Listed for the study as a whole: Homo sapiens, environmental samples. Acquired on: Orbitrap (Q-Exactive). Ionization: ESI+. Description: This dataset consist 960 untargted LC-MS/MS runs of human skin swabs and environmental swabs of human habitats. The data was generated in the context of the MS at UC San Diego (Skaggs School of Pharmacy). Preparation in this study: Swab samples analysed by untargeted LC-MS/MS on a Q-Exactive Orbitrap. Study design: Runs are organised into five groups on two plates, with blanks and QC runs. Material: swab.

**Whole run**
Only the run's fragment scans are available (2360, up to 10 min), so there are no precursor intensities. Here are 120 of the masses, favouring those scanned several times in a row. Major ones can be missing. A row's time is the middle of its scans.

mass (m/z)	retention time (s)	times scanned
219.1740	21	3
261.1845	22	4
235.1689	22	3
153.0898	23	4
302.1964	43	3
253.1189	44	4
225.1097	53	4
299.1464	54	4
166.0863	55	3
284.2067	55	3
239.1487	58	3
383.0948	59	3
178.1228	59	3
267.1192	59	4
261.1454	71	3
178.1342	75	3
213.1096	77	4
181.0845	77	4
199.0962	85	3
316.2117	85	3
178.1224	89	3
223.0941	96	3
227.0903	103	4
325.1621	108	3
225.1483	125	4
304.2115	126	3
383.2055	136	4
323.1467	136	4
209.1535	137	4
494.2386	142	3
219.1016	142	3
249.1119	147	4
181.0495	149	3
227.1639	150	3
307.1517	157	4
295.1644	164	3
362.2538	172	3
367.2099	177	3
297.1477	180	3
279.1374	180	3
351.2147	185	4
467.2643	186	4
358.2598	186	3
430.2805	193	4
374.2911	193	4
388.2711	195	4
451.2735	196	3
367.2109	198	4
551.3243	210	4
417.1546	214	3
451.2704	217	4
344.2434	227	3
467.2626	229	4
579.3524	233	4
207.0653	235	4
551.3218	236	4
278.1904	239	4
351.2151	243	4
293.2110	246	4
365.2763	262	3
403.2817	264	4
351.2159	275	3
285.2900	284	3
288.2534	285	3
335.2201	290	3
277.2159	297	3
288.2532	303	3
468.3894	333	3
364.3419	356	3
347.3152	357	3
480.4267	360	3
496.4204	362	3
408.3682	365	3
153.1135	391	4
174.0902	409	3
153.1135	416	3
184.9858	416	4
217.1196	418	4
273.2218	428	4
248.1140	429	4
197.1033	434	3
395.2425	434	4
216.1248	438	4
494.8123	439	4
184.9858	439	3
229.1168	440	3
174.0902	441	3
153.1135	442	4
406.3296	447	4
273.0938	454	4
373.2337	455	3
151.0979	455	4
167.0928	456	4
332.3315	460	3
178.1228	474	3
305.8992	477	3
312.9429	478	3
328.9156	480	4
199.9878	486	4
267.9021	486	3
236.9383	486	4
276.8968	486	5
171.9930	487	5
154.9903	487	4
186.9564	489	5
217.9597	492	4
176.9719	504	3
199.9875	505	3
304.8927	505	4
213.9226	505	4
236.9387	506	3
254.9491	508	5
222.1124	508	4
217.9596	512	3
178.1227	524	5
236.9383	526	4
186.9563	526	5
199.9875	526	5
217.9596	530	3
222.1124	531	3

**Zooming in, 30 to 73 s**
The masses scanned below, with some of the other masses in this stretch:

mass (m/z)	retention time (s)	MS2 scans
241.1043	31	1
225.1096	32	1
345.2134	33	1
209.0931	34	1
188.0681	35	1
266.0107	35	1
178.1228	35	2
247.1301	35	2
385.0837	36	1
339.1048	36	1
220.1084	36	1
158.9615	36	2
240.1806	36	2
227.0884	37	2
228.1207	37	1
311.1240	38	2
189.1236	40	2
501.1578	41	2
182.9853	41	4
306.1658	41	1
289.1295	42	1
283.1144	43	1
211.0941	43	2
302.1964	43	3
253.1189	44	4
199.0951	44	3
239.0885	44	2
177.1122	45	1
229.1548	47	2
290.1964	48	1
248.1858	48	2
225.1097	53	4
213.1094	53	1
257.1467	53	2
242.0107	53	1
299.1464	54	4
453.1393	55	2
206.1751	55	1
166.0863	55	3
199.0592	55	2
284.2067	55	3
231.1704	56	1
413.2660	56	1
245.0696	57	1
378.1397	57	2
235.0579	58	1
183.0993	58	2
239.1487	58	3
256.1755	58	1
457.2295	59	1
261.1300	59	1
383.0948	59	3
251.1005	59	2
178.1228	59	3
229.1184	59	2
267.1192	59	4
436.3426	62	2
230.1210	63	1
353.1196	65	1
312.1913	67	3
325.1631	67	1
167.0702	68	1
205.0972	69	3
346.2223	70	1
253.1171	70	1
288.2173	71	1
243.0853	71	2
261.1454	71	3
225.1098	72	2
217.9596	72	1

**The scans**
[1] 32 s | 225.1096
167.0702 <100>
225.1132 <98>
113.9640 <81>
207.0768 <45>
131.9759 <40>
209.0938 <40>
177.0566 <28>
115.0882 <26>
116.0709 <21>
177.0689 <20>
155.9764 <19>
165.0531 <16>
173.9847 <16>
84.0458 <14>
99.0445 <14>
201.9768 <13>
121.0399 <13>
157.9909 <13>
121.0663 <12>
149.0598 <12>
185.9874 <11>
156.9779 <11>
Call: Low-mass fragments fit 116.0709 C5H10NO2+, 99.0445 C5H7O2+.

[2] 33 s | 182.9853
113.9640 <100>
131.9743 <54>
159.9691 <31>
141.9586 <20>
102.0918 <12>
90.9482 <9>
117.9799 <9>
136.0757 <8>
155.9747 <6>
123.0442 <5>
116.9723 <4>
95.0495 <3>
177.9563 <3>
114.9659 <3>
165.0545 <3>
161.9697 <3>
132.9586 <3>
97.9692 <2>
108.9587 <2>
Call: Likely inorganic or metal-containing ion.

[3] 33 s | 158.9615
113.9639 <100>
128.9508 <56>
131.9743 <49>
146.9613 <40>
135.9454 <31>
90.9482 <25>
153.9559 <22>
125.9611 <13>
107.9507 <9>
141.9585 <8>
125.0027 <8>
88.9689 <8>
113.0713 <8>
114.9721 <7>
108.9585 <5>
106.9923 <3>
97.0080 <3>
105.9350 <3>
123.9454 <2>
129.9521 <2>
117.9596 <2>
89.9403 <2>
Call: Likely salt cluster ion.

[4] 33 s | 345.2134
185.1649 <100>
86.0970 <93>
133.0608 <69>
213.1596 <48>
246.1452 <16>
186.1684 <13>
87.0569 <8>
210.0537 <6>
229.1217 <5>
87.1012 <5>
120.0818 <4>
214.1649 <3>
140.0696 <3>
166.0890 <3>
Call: Ion C15H29N4O5+, likely [M+H]+ of C15H28N4O5; structure open. Likely class: Polypeptides.
Assigned peaks:
246.1452 C10H20N3O4+ (C5H9NO lost)
213.1596 C11H21N2O2+
185.1649 C10H21N2O+
133.0608 C4H9N2O3+
120.0818 C8H10N+
86.0970 C5H12N+
Chance of each structure for C15H28N4O5 [M+H]+:
Val-Leu-Asn, CC(C)CC(NC(=O)C(N)C(C)C)C(=O)NC(CC(N)=O)C(=O)O, p=21%
Val-Ile-Asn, CCC(C)C(NC(=O)C(N)C(C)C)C(=O)NC(CC(N)=O)C(=O)O, p=8%
none of these, p=71%

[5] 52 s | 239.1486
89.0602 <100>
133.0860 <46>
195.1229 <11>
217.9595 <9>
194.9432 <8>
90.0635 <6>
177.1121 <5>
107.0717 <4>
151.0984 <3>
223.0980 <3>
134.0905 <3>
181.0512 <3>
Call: Likely pentaethylene glycol, OCCOCCOCCOCCOCCO (C10H22O6, [M+H]+). Likely class: Organooxygen compounds. A better scan would help confirm this.
Assigned peaks:
195.1229 C8H19O5+ (C2H4O lost)
177.1121 C8H17O4+ from *CCOCCOCCOCCO
133.0860 C6H13O3+ from *CCOCCOCCO
89.0602 C4H9O2+ from *CCOCCO
Chance of each structure for C10H22O6 [M+H]+:
pentaethylene glycol, OCCOCCOCCOCCOCCO, p=74%
none of these, p=26%

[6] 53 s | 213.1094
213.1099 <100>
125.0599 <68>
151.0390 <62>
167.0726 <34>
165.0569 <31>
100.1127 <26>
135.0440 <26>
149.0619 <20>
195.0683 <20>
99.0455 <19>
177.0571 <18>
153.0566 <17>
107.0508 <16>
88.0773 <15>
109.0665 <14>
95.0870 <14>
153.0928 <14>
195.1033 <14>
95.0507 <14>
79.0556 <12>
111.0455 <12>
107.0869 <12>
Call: Ion formula probably C9H18NaO4+. This spectrum alone may not be enough to confirm it. Much of the strong signal is not assigned to this ion.

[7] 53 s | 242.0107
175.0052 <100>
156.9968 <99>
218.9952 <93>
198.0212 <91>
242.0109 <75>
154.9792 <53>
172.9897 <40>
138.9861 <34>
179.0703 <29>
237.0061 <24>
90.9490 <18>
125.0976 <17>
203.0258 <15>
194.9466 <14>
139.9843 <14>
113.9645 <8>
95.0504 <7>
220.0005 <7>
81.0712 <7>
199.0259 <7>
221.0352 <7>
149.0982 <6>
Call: Reads as iron adduct ion (FeC8H12NO4+).

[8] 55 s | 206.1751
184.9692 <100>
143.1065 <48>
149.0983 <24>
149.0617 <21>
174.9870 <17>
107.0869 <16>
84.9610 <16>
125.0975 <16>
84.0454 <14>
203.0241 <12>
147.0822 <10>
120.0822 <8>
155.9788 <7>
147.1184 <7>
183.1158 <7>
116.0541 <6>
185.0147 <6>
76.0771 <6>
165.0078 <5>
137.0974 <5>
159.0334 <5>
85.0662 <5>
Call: Ion formula probably C10H24NO3+. A better scan would help confirm this. Much of the strong signal is not assigned to this ion.

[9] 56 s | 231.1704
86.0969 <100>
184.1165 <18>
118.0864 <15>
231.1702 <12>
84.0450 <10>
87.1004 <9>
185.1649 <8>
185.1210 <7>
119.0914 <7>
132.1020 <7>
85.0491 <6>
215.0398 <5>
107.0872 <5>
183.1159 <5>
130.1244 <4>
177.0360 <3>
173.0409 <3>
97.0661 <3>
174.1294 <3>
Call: Ion C11H23N2O3+, likely [M+H]+ of C11H22N2O3; structure open. Likely class: Carboxylic acids and derivatives. A better scan would help confirm this.
Assigned peaks:
231.1702 C11H23N2O3+ (precursor)
185.1649 C10H21N2O+ (CH2O2 lost)
132.1020 C6H14NO2+ (C5H9NO lost)
118.0864 C5H12NO2+
86.0969 C5H12N+
84.0450 C4H6NO+

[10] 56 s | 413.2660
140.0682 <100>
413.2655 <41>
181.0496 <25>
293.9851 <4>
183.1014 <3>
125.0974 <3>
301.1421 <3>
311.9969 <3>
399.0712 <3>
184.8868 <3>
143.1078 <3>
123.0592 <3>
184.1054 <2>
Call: The ion is C24H38NaO4+. A better scan would help confirm this. Much of the strong signal is not assigned to this ion.

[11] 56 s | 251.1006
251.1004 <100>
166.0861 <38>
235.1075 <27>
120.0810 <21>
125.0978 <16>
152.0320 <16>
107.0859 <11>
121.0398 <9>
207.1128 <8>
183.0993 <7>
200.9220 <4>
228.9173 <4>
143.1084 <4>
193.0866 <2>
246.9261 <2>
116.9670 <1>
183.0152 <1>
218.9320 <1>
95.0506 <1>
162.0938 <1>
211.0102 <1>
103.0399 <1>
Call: Ion formula probably C10H16N2NaO4+. A better scan would help confirm this.
Assigned peaks:
251.1004 C10H16N2NaO4+ (precursor)
183.0993 C8H16NaO3+ (C2N2O lost)
166.0861 C9H12NO2+ (CH4NNaO2 lost)
152.0320 C5H7NNaO3+ (C5H9NO lost)
121.0398 C6H5N2O+
120.0810 C8H10N+
107.0859 C8H11+
Chance of each structure for C10H16N2O4 [M+Na]+:
3-(3,6-dioxo-5-propan-2-ylpiperazin-2-yl)propanoic acid, CC(C)C1NC(=O)C(CCC(=O)O)NC1=O, p=23%
none of these, p=77%

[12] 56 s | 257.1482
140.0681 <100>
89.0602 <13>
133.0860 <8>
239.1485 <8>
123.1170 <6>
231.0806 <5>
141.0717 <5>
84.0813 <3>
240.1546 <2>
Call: Ion formula probably C10H22N2NaO4+. A better scan would help confirm this.
Assigned peaks:
140.0681 C5H11NNaO2+
133.0860 C6H13O3+
123.1170 C9H15+
89.0602 C4H9O2+

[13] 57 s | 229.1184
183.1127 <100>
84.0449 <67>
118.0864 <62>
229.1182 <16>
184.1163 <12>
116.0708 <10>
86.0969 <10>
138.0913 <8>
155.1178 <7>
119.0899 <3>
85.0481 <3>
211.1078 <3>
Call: Level 2: Pyroglutamylvaline | C10H16N2O4 | [M+H]+ | CC(C)C(NC(=O)C1CCC(=O)N1)C(=O)O. Belongs to Organic acids and derivatives / Carboxylic acids and derivatives.
Assigned peaks:
229.1182 C10H17N2O4+ (precursor)
211.1078 C10H15N2O3+ (H2O lost)
183.1127 C9H15N2O2+ (CH2O2 lost)
155.1178 C8H15N2O+ (C2H2O3 lost)
138.0913 C8H12NO+ (C2H5NO3 lost)
118.0864 C5H12NO2+
116.0708 C5H10NO2+
86.0969 C5H12N+
84.0449 C4H6NO+ from *C1CCC(=O)N1

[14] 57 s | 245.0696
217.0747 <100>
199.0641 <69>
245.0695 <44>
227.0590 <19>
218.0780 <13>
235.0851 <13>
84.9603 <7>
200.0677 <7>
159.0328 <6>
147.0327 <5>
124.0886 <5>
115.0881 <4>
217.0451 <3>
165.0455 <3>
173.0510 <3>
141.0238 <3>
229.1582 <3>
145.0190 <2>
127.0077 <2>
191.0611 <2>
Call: Likely metal adduct ion.

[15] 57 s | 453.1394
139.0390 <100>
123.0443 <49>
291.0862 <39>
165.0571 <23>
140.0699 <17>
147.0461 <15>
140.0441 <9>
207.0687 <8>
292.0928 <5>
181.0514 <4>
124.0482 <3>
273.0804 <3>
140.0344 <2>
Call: Tentatively Catechin-5-O-glucoside, OCC1OC(Oc2cc(O)cc3c2CC(O)C(c2ccc(O)c(O)c2)O3)C(O)C(O)C1O or a related isomer (C21H24O11, [M+H]+). Likely class: Flavonoids. A better scan would help confirm this.
Assigned peaks:
291.0862 C15H15O6+
139.0390 C7H7O3+
123.0443 C7H7O2+
Chance of each structure for C21H24O11 [M+H]+:
Catechin-5-O-glucoside, OCC1OC(Oc2cc(O)cc3c2CC(O)C(c2ccc(O)c(O)c2)O3)C(O)C(O)C1O, p=16%
Catechin 7-O-glucopyranoside, OCC1OC(Oc2cc(O)c3c(c2)OC(c2ccc(O)c(O)c2)C(O)C3)C(O)C(O)C1O, p=15%
Catechin 3-O-glucose, OCC1OC(OC2Cc3c(O)cc(O)cc3OC2c2ccc(O)c(O)c2)C(O)C(O)C1O, p=6%
OCC1OC(CO)(OC2Cc3c(O)cc(O)cc3OC2c2ccc(O)c(O)c2)C(O)C1O, p=4%
Catechin 3'-glucoside, OCC1OC(Oc2cc(C3Oc4cc(O)cc(O)c4CC3O)ccc2O)C(O)C(O)C1O, p=4%
none of these, p=55%

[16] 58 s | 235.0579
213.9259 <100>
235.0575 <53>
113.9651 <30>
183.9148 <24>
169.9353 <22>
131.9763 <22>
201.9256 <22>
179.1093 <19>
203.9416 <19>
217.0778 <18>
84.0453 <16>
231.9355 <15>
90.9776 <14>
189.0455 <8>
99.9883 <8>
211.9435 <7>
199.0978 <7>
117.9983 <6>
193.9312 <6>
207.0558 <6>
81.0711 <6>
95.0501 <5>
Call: Ion formula probably C10H12NaO5+. A better scan would help confirm this. Much of the strong signal is not assigned to this ion.

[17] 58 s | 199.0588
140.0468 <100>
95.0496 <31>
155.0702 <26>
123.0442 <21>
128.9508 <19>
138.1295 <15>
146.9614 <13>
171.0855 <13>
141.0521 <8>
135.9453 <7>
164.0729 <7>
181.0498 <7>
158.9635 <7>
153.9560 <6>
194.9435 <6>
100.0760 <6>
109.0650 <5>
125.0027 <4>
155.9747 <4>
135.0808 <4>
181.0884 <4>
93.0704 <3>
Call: Neutral losses: CO2 to 155.0702. Low-mass fragments fit 123.0442 C7H7O2+, 95.0496 C6H7O+.

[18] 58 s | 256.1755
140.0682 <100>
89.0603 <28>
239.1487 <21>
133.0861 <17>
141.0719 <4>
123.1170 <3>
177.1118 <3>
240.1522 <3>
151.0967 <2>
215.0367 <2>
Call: Appears at about the same time as scan 5, and the two masses fit one molecule, C10H22O6, as [M+H]+ there and [M+NH4]+ here. That would make the ion C10H26NO6+.

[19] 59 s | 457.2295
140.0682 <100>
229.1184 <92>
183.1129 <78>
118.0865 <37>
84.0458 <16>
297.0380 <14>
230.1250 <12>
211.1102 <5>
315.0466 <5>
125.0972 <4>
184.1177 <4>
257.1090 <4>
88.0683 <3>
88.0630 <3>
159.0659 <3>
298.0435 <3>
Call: Appears at about the same time as scan 13, and together they fit one molecule, C10H16N2O4, as [M+H]+ there and [2M+H]+ here. So this ion is probably C20H33N4O8+.
Assigned peaks:
229.1184 C10H17N2O4+
183.1129 C9H15N2O2+
125.0972 C8H13O+
118.0865 C5H12NO2+

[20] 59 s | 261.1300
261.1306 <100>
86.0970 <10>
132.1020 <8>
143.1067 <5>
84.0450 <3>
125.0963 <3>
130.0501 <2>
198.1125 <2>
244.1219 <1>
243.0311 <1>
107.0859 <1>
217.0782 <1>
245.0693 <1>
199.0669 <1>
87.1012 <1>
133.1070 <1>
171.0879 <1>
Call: Elutes with scan 5, and together they fit one molecule, C10H22O6, as [M+H]+ there and [M+Na]+ here. From this scan alone: Low-mass fragments fit 171.0879 C6H11N4O2+, 125.0963 C8H13O+, 107.0859 C8H11+. Candidate ion formulas, none certain: C8H17N6O4+, score 0.23.

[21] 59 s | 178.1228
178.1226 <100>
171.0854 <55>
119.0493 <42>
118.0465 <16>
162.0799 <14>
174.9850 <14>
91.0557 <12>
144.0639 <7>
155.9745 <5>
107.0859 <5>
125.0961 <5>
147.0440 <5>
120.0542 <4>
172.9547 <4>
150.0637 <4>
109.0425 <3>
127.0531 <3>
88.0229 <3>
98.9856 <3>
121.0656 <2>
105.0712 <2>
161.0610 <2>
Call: Ion formula probably C11H16NO+.

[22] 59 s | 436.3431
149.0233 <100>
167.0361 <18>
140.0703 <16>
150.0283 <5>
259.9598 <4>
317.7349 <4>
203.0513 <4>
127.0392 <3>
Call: Ion formula probably C26H46NO4+. Likely class: Benzene and substituted derivatives.
Assigned peaks:
149.0233 C8H5O3+
140.0703 C7H10NO2+

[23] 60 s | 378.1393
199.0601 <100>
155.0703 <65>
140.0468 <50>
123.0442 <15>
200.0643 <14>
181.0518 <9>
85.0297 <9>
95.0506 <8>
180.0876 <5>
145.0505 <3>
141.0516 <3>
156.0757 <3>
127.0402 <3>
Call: Glucosyringic acid, COc1cc(C(=O)O)cc(OC)c1OC1OC(CO)C(O)C(O)C1O or a close isomer (C15H20O10, [M+NH4]+). Likely class: Tannins.
Assigned peaks:
199.0601 C9H11O5+
180.0876 C6H14NO5+
155.0703 C8H11O3+
140.0468 C7H8O3+•
123.0442 C7H7O2+
Chance of each structure for C15H20O10 [M+NH4]+:
Glucosyringic acid, COc1cc(C(=O)O)cc(OC)c1OC1OC(CO)C(O)C(O)C1O, p=40%
Benzoic acid + 1O, 2MeO, O-Hex, COc1cc(C(=O)OC2OC(CO)C(O)C(O)C2O)cc(OC)c1O, p=12%
none of these, p=48%

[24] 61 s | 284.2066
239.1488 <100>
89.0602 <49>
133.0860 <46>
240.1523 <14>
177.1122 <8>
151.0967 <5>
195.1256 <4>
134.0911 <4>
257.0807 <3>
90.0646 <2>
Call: Tentatively 3,6,9,12,15-Pentaoxaheptadecan-1-ol, CCOCCOCCOCCOCCOCCO (C12H26O6, [M+NH4]+). Likely class: Organooxygen compounds.
Assigned peaks:
239.1488 C10H23O6+ (C2H7N lost)
151.0967 C6H15O4+
133.0860 C6H13O3+
89.0602 C4H9O2+
Chance of each structure for C12H26O6 [M+NH4]+:
3,6,9,12,15-Pentaoxaheptadecan-1-ol, CCOCCOCCOCCOCCOCCO, p=55%
none of these, p=45%

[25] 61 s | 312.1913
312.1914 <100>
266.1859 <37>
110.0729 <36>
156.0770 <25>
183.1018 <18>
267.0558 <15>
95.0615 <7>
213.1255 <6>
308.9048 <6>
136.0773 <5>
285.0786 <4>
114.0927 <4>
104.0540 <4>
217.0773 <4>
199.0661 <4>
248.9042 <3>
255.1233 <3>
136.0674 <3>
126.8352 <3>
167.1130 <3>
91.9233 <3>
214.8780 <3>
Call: Ion C15H26N3O4+, likely [M+H]+ of C15H25N3O4; structure open. Likely class: Carboxylic acids and derivatives.
Assigned peaks:
312.1914 C15H26N3O4+ (precursor)
266.1859 C14H24N3O2+ (CH2O2 lost)
213.1255 C13H15N3+•
183.1018 C10H15O3+
156.0770 C6H10N3O2+
95.0615 C5H7N2+

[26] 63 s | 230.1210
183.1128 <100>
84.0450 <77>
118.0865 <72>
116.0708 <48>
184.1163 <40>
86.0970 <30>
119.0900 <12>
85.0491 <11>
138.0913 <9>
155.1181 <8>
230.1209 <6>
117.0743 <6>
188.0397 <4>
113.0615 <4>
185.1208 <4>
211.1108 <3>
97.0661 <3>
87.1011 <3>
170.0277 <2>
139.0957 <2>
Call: Tentatively Pyroglutamylvaline, CC(C)C(NC(=O)C1CCC(=O)N1)C(=O)O or a related isomer (C10H16N2O4, [M+H]+). Likely class: Carboxylic acids and derivatives. The selected precursor is its M+1 isotope peak.

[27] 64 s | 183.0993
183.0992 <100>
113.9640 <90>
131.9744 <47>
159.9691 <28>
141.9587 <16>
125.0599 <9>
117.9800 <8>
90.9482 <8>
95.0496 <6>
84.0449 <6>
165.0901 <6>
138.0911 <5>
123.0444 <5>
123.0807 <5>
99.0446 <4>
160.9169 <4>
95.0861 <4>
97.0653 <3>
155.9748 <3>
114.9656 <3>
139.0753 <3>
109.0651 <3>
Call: Ion formula probably C6H11N6O+. A better scan would help confirm this. Much of the strong signal is not assigned to this ion.

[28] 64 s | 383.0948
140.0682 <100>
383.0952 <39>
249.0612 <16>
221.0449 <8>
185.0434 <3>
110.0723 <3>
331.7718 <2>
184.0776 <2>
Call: Elutes with scan 23, and the two masses fit one molecule, C15H20O10, as [M+NH4]+ there and [M+Na]+ here. That would make the ion C15H20NaO10+.

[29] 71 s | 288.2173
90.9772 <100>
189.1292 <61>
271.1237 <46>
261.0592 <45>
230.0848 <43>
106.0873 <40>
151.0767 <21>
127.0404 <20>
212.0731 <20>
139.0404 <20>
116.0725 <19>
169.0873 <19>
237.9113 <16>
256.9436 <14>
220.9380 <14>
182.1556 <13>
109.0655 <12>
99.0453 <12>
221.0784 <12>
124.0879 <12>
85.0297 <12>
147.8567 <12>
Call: Ion formula probably C15H30NO4+. This spectrum alone may not be enough to confirm it. Much of the strong signal is not assigned to this ion.

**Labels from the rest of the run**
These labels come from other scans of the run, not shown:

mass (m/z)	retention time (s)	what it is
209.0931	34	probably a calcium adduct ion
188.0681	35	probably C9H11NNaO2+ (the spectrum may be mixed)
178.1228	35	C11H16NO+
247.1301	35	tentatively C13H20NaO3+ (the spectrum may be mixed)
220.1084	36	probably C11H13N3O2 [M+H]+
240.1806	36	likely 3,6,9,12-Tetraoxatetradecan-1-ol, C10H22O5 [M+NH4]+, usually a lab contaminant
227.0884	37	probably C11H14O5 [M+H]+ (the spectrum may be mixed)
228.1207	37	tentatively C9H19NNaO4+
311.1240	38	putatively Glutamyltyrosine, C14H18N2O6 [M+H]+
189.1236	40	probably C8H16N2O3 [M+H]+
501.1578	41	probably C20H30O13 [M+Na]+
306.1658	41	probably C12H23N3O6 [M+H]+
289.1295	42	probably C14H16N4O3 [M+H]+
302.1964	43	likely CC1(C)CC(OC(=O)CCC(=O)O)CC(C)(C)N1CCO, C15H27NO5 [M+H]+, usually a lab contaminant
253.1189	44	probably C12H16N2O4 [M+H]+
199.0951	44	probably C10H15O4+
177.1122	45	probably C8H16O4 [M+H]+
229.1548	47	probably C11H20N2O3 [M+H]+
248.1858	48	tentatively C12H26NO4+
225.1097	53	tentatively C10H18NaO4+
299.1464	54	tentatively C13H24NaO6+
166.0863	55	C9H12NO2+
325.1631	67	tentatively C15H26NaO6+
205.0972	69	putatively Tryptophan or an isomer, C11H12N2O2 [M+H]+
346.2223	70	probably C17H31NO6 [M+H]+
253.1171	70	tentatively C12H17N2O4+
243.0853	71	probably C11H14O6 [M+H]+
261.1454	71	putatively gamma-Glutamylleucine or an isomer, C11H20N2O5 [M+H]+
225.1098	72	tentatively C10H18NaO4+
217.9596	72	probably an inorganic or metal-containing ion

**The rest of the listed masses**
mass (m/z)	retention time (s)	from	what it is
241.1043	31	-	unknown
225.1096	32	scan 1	unknown
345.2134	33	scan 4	probably C15H28N4O5 [M+H]+
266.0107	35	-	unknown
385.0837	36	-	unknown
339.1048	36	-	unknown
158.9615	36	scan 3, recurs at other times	probably a salt cluster ion (perhaps background, or a peak's tail)
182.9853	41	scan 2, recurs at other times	probably an inorganic or metal-containing ion (perhaps background, or a peak's tail)
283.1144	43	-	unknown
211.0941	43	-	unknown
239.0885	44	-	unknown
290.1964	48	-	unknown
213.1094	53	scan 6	tentatively C9H18NaO4+ (the spectrum may be mixed)
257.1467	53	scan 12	tentatively C10H22N2NaO4+
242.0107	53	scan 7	probably an iron adduct ion
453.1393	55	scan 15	tentatively Catechin-5-O-glucoside or an isomer, C21H24O11 [M+H]+
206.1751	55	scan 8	tentatively C10H24NO3+ (the spectrum may be mixed)
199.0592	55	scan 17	unknown
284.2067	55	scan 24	tentatively 3,6,9,12,15-Pentaoxaheptadecan-1-ol, C12H26O6 [M+NH4]+, usually a lab contaminant
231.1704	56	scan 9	probably C11H22N2O3 [M+H]+
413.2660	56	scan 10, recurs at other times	probably C24H38NaO4+ (the spectrum may be mixed) (perhaps background, or a peak's tail)
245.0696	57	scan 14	probably a metal adduct ion
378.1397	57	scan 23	Glucosyringic acid or an isomer, C15H20O10 [M+NH4]+
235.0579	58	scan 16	tentatively C10H12NaO5+ (the spectrum may be mixed)
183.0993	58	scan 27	tentatively C6H11N6O+ (the spectrum may be mixed)
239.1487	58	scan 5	likely pentaethylene glycol, C10H22O6 [M+H]+, usually a lab contaminant
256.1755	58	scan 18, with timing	probably [M+NH4]+ of the molecule that gives 239.1487 (likely pentaethylene glycol), usually a lab contaminant
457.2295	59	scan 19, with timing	probably [2M+H]+ of the molecule that gives 229.1184 (putatively Pyroglutamylvaline)
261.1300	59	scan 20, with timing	probably [M+Na]+ of the molecule that gives 239.1487 (likely pentaethylene glycol), usually a lab contaminant
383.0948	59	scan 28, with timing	probably [M+Na]+ of the molecule that gives 378.1397 (Glucosyringic acid or an isomer)
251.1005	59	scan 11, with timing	probably [M+Na]+ of the molecule that gives 229.1184 (putatively Pyroglutamylvaline)
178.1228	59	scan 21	tentatively C11H16NO+
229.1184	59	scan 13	putatively Pyroglutamylvaline, C10H16N2O4 [M+H]+
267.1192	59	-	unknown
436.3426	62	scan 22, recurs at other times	tentatively C26H46NO4+ (perhaps background, or a peak's tail)
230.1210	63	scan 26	perhaps an isotope peak of C10H17N2O4+
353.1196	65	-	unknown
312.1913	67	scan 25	probably C15H25N3O4 [M+H]+
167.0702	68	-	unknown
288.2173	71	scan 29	tentatively C15H30NO4+ (the spectrum may be mixed)

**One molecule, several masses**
- At 57 s, 2 masses probably come from one molecule, Glucosyringic acid or an isomer (C15H20O10): 378.1397 [M+NH4]+ and 383.0948 [M+Na]+.
- At 58 s, 3 masses probably come from one molecule, likely pentaethylene glycol (C10H22O6), usually a lab contaminant: 239.1487 [M+H]+, 261.1300 [M+Na]+ and 256.1755 [M+NH4]+.
- At 59 s, 3 masses probably come from one molecule, putatively Pyroglutamylvaline (C10H16N2O4): 229.1184 [M+H]+, 251.1005 [M+Na]+ and 457.2295 [2M+H]+.